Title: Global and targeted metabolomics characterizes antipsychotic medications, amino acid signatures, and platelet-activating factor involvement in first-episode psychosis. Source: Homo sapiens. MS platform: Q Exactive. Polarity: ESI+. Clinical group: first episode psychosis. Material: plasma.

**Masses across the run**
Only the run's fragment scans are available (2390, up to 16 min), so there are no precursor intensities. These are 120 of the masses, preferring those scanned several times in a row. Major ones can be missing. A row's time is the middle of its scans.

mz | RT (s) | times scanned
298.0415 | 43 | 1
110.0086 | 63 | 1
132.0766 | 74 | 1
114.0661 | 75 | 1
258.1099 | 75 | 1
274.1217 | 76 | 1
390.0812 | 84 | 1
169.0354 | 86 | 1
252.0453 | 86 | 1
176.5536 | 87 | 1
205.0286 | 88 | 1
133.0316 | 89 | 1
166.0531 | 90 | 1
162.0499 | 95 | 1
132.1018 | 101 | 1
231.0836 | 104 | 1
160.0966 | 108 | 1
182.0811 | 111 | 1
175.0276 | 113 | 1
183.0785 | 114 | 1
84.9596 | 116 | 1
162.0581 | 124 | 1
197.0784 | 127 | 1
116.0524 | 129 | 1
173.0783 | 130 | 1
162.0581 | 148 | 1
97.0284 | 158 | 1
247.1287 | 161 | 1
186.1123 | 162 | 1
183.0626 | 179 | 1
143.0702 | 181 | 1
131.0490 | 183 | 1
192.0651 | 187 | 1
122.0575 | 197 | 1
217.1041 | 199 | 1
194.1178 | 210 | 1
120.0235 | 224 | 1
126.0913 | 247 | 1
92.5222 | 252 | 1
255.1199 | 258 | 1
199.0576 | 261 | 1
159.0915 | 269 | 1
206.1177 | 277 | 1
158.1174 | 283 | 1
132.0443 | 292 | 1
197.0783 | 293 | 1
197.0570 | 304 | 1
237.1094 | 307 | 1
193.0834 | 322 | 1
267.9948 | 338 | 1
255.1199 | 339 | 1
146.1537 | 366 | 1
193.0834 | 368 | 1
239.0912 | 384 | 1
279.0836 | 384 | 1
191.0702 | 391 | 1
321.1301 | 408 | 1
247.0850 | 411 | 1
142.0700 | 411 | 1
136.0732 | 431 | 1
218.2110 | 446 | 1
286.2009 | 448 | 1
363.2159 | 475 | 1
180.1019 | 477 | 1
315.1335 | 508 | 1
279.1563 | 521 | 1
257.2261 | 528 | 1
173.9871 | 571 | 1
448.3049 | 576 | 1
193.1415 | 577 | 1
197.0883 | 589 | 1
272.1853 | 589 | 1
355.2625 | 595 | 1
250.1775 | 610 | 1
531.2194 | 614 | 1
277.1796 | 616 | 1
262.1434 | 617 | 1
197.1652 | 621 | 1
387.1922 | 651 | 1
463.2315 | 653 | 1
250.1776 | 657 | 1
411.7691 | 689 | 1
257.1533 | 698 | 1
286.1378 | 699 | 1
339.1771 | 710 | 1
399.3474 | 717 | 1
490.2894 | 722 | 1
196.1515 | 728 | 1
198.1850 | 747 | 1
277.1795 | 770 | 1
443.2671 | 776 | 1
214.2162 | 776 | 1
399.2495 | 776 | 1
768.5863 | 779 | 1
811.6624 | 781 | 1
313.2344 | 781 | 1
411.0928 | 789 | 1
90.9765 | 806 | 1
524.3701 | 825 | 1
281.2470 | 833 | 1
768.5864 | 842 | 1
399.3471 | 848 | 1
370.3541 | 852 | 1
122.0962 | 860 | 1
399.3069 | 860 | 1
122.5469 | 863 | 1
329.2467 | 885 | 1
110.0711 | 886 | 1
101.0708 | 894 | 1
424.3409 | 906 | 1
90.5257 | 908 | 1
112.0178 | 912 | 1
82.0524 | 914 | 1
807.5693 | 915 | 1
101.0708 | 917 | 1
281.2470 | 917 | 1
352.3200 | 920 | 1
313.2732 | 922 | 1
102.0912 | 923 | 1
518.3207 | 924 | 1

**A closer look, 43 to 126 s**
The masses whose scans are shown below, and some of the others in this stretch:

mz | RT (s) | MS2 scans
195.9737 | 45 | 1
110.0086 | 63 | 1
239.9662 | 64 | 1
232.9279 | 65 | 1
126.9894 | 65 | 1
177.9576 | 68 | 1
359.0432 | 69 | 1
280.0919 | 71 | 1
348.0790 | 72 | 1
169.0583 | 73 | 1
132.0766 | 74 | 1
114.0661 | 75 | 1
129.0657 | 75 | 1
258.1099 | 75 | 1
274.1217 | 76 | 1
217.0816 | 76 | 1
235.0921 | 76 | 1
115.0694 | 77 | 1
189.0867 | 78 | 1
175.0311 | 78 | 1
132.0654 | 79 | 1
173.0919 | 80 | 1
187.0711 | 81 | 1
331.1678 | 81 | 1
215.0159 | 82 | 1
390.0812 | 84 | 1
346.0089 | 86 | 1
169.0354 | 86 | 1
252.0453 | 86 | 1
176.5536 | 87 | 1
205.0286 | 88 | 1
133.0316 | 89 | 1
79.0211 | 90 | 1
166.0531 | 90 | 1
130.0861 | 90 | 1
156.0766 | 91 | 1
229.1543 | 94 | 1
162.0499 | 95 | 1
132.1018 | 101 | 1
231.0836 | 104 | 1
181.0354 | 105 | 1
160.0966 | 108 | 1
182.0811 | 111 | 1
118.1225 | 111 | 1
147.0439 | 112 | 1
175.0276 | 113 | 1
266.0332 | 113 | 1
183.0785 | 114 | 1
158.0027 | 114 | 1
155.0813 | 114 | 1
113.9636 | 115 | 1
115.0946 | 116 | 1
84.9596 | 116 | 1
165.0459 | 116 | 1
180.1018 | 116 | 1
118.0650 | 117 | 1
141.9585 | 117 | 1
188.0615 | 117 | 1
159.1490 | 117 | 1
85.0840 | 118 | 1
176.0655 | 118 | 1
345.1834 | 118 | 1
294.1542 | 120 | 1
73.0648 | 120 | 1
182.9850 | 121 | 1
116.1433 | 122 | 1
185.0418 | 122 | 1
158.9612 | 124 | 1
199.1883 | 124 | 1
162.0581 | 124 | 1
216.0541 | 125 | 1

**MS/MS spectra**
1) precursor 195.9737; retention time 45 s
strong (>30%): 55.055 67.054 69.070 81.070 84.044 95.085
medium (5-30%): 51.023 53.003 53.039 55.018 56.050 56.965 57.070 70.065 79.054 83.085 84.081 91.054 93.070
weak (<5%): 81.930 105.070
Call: Unknown.

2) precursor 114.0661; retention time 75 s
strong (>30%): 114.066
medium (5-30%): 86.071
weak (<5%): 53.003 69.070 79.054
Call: Ion C4H8N3O+, likely [M+H]+ of C4H7N3O; structure open. Confidence 0.97.
Chance of each structure for C4H7N3O [M+H]+:
Creatinine, CN1CC(=O)NC1=N: 0.27
other: 0.73

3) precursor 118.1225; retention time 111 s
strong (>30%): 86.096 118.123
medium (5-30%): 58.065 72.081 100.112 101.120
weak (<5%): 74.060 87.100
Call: The ion is C6H16NO+. Confidence 1.00.
Chance of each structure for C6H15NO [M+H]+:
N,N-diethylethanamine oxide, CC[N+]([O-])(CC)CC: 0.11
other: 0.89

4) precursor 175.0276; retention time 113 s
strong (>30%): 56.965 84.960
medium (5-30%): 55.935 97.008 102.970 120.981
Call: Likely inorganic or metal-containing ion. Confidence 0.80.

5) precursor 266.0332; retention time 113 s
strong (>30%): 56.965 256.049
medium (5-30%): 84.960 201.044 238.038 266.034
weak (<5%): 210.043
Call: Probably not a sample metabolite as such: calcium adduct ion, CaC10H12NO5+. Confidence 0.93.

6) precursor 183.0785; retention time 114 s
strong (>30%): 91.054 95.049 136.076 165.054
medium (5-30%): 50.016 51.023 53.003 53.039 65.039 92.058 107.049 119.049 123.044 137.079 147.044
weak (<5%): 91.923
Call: By mass alone: 123.044 C7H7O2+, 95.049 C6H7O+, 91.054 C7H7+, 53.039 C4H5+, 51.023 C4H3+. Commonly read as 91.054 (benzyl or tropylium), though other structures fit.

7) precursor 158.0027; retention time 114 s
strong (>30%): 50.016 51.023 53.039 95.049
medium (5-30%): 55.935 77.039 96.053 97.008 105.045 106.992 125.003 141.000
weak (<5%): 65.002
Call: By mass alone: 53.039 C4H5+, 51.023 C4H3+.

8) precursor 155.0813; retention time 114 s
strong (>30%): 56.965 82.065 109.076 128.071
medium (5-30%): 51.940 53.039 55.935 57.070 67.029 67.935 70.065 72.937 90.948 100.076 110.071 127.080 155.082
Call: The ion is C7H11N2O2+. Confidence 1.00.

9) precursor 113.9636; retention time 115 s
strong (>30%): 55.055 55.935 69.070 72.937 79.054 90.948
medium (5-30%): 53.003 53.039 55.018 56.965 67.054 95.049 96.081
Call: Probably not a sample metabolite as such: iron adduct ion, FeC2H4NO+. Confidence 0.93.

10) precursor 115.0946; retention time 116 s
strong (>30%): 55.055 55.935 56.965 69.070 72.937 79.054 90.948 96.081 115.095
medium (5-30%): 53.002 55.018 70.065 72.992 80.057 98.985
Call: [M+H]+ of C6H11NO; best candidate, uncertain: Caprolactam, OC1=NCCCCC1. The selected precursor is its M+1 isotope peak. Confidence 0.67.

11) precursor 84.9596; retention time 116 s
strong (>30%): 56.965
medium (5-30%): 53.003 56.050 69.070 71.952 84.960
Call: Neutral losses: CO to 56.965.

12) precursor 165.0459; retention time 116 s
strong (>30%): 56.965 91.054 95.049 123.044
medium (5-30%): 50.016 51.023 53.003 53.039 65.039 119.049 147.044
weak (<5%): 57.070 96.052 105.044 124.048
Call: By mass alone: 91.054 C7H7+, 65.039 C5H5+, 53.039 C4H5+, 51.023 C4H3+. Commonly read as 91.054 (benzyl or tropylium), though other structures fit.

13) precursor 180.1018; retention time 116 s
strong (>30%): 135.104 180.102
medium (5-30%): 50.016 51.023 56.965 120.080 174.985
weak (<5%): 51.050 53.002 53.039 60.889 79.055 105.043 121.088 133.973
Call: The ion is C10H14NO2+. Confidence 1.00.
Chance of each structure for C10H14NO2 [M]+:
2-(2,4,6-trimethylpyridin-1-ium-1-yl)acetic acid, Cc1cc(C)[n+](CC(=O)O)c(C)c1: 0.39
other: 0.61

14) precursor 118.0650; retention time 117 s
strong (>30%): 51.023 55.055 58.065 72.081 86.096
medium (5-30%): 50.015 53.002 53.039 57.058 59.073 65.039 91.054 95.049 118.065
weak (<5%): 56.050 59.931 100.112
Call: Fragments: 91.054 C7H7+, 51.023 C4H3+. The ion is C8H8N+.

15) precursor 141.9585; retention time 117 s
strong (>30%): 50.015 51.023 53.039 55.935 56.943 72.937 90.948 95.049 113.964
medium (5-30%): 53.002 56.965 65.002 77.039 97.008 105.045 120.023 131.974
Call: Probably not a sample metabolite as such: iron adduct ion, FeC3H4NO2+. Confidence 0.97.

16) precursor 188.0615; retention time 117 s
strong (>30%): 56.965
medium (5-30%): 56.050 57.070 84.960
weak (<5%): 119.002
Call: Probably not a sample metabolite as such: calcium adduct ion, CaC9H12N2+. Confidence 0.64.

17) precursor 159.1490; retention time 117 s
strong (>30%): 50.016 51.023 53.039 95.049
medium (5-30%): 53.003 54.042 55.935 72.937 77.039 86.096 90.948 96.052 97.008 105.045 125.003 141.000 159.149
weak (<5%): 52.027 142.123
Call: Best ion formula, uncertain: C8H19N2O+. Much of the strong signal is not assigned to this ion.

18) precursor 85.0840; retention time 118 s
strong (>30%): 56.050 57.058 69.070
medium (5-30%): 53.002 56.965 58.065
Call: Best ion formula, uncertain: C5H10N+. The selected precursor is its M+1 isotope peak.

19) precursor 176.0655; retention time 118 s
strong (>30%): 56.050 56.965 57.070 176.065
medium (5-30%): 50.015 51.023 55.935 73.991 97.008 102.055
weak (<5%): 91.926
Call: By mass alone: 102.055 C4H8NO2+.

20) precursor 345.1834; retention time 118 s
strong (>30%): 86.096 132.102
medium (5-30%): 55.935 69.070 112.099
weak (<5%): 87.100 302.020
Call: Candidate ion formulas, none certain: C16H29N2O4S+, score 0.37. By mass alone: 132.102 C6H14NO2+, 86.096 C5H12N+, 69.070 C5H9+. Commonly read as 86.096 (leucine or isoleucine immonium), though other structures fit.

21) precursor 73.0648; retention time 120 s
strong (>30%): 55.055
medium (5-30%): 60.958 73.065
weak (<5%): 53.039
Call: Ion C4H9O+, likely [M+H]+ of C4H8O; structure open. Confidence 0.95.
Chance of each structure for C4H8O [M+H]+:
Tetrahydrofuran, C1CCOC1: 0.34
Butanone, CCC(C)=O: 0.08
2-methylpropanal, CC(C)C=O: 0.06
Cyclobutanol, OC1CCC1: 0.03
other: 0.49

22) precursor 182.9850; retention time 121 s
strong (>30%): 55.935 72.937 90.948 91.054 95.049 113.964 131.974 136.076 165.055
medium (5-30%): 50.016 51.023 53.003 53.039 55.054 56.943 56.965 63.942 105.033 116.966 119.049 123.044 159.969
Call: Likely inorganic or metal-containing ion. A better scan would help confirm this. Confidence 0.78.

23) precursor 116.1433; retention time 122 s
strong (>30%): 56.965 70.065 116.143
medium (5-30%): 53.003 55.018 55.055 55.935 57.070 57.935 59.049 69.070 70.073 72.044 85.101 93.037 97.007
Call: Best ion formula, uncertain: C7H18N+. A better scan would help confirm this. Much of the strong signal is not assigned to this ion.

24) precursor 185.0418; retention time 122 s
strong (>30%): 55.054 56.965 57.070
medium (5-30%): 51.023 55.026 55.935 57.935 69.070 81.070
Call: Best ion formula, uncertain: C6H10NaO5+. Another ion of the same compound would help confirm this. Confidence 0.74.

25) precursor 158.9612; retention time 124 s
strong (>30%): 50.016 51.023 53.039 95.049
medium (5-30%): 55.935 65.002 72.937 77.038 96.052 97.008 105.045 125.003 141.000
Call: Probably not a sample metabolite as such: iron adduct ion, FeC3H5NO3+. A better scan would help confirm this. Confidence 0.95.

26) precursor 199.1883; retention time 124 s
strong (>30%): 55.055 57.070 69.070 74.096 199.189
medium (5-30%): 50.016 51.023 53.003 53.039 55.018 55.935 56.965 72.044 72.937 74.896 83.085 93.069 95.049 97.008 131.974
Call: By mass alone: 74.096 C4H12N+.

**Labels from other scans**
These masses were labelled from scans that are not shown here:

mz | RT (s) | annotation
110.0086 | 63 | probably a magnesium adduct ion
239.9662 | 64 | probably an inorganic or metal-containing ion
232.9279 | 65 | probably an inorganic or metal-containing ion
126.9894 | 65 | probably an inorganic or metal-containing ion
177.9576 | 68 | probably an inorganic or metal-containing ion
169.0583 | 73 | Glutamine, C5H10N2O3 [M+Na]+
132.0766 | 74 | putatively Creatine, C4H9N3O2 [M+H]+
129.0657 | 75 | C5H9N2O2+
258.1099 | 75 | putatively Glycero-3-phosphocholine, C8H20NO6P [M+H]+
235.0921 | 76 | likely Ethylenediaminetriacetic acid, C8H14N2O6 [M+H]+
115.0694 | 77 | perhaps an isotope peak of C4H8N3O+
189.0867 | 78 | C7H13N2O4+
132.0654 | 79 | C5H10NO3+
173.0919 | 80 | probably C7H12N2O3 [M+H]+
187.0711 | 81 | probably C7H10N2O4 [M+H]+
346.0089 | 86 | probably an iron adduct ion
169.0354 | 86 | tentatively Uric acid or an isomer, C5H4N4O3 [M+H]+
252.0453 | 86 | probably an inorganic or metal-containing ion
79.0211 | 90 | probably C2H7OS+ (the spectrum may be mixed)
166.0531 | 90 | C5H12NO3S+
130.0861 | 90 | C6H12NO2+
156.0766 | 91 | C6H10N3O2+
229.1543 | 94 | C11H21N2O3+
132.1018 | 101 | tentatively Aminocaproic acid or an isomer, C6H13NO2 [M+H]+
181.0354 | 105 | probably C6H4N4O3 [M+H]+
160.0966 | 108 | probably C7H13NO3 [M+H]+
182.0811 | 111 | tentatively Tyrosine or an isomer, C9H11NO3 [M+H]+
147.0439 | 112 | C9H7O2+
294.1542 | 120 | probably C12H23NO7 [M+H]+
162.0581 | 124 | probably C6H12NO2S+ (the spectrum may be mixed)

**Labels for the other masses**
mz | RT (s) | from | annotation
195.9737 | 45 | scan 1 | unassigned
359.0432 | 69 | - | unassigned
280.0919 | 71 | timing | probably [M+Na]+ of the molecule that gives 258.1099 (putatively Glycero-3-phosphocholine)
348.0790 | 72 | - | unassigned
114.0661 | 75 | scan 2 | probably C4H7N3O [M+H]+
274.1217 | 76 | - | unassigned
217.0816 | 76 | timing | probably [M+H-H2O]+ of the molecule that gives 235.0921 (likely Ethylenediaminetriacetic acid)
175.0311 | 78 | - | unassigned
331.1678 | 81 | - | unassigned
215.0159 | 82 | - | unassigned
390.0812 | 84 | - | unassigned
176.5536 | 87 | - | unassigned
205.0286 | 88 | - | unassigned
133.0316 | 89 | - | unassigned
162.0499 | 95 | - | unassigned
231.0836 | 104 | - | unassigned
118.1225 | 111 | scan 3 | C6H16NO+
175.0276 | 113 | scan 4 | probably an inorganic or metal-containing ion
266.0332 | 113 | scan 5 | probably a calcium adduct ion
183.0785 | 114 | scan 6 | unassigned
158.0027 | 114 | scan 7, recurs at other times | unassigned (perhaps background, or a peak's tail)
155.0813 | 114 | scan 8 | C7H11N2O2+
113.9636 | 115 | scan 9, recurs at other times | probably an iron adduct ion (perhaps background, or a peak's tail)
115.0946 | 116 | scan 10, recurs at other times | perhaps an isotope peak of C6H12NO+ (perhaps background, or a peak's tail)
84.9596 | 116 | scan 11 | unassigned
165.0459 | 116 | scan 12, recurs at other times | unassigned (perhaps background, or a peak's tail)
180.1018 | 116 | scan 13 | C10H14NO2+
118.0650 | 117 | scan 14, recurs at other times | probably C8H8N+ (perhaps background, or a peak's tail)
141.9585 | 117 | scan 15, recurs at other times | probably an iron adduct ion (perhaps background, or a peak's tail)
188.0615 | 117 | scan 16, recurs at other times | probably a calcium adduct ion (perhaps background, or a peak's tail)
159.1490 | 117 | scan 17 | tentatively C8H19N2O+ (the spectrum may be mixed)
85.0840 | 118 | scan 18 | perhaps an isotope peak of C5H10N+
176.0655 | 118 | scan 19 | unassigned
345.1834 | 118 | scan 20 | unassigned
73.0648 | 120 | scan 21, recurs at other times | probably C4H8O [M+H]+ (perhaps background, or a peak's tail)
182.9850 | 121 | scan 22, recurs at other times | probably an inorganic or metal-containing ion (perhaps background, or a peak's tail)
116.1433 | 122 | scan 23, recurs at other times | tentatively C7H18N+ (the spectrum may be mixed) (perhaps background, or a peak's tail)
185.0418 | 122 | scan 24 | tentatively C6H10NaO5+
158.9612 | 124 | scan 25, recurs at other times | probably an iron adduct ion (perhaps background, or a peak's tail)
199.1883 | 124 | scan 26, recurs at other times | unassigned (perhaps background, or a peak's tail)
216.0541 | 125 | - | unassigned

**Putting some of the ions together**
- At 75 s, 2 masses probably come from one molecule, putatively Glycero-3-phosphocholine (C8H20NO6P): 258.1099 [M+H]+ and 280.0919 [M+Na]+.
- At 76 s, 2 masses probably come from one molecule, likely Ethylenediaminetriacetic acid (C8H14N2O6): 235.0921 [M+H]+ and 217.0816 [M+H-H2O]+.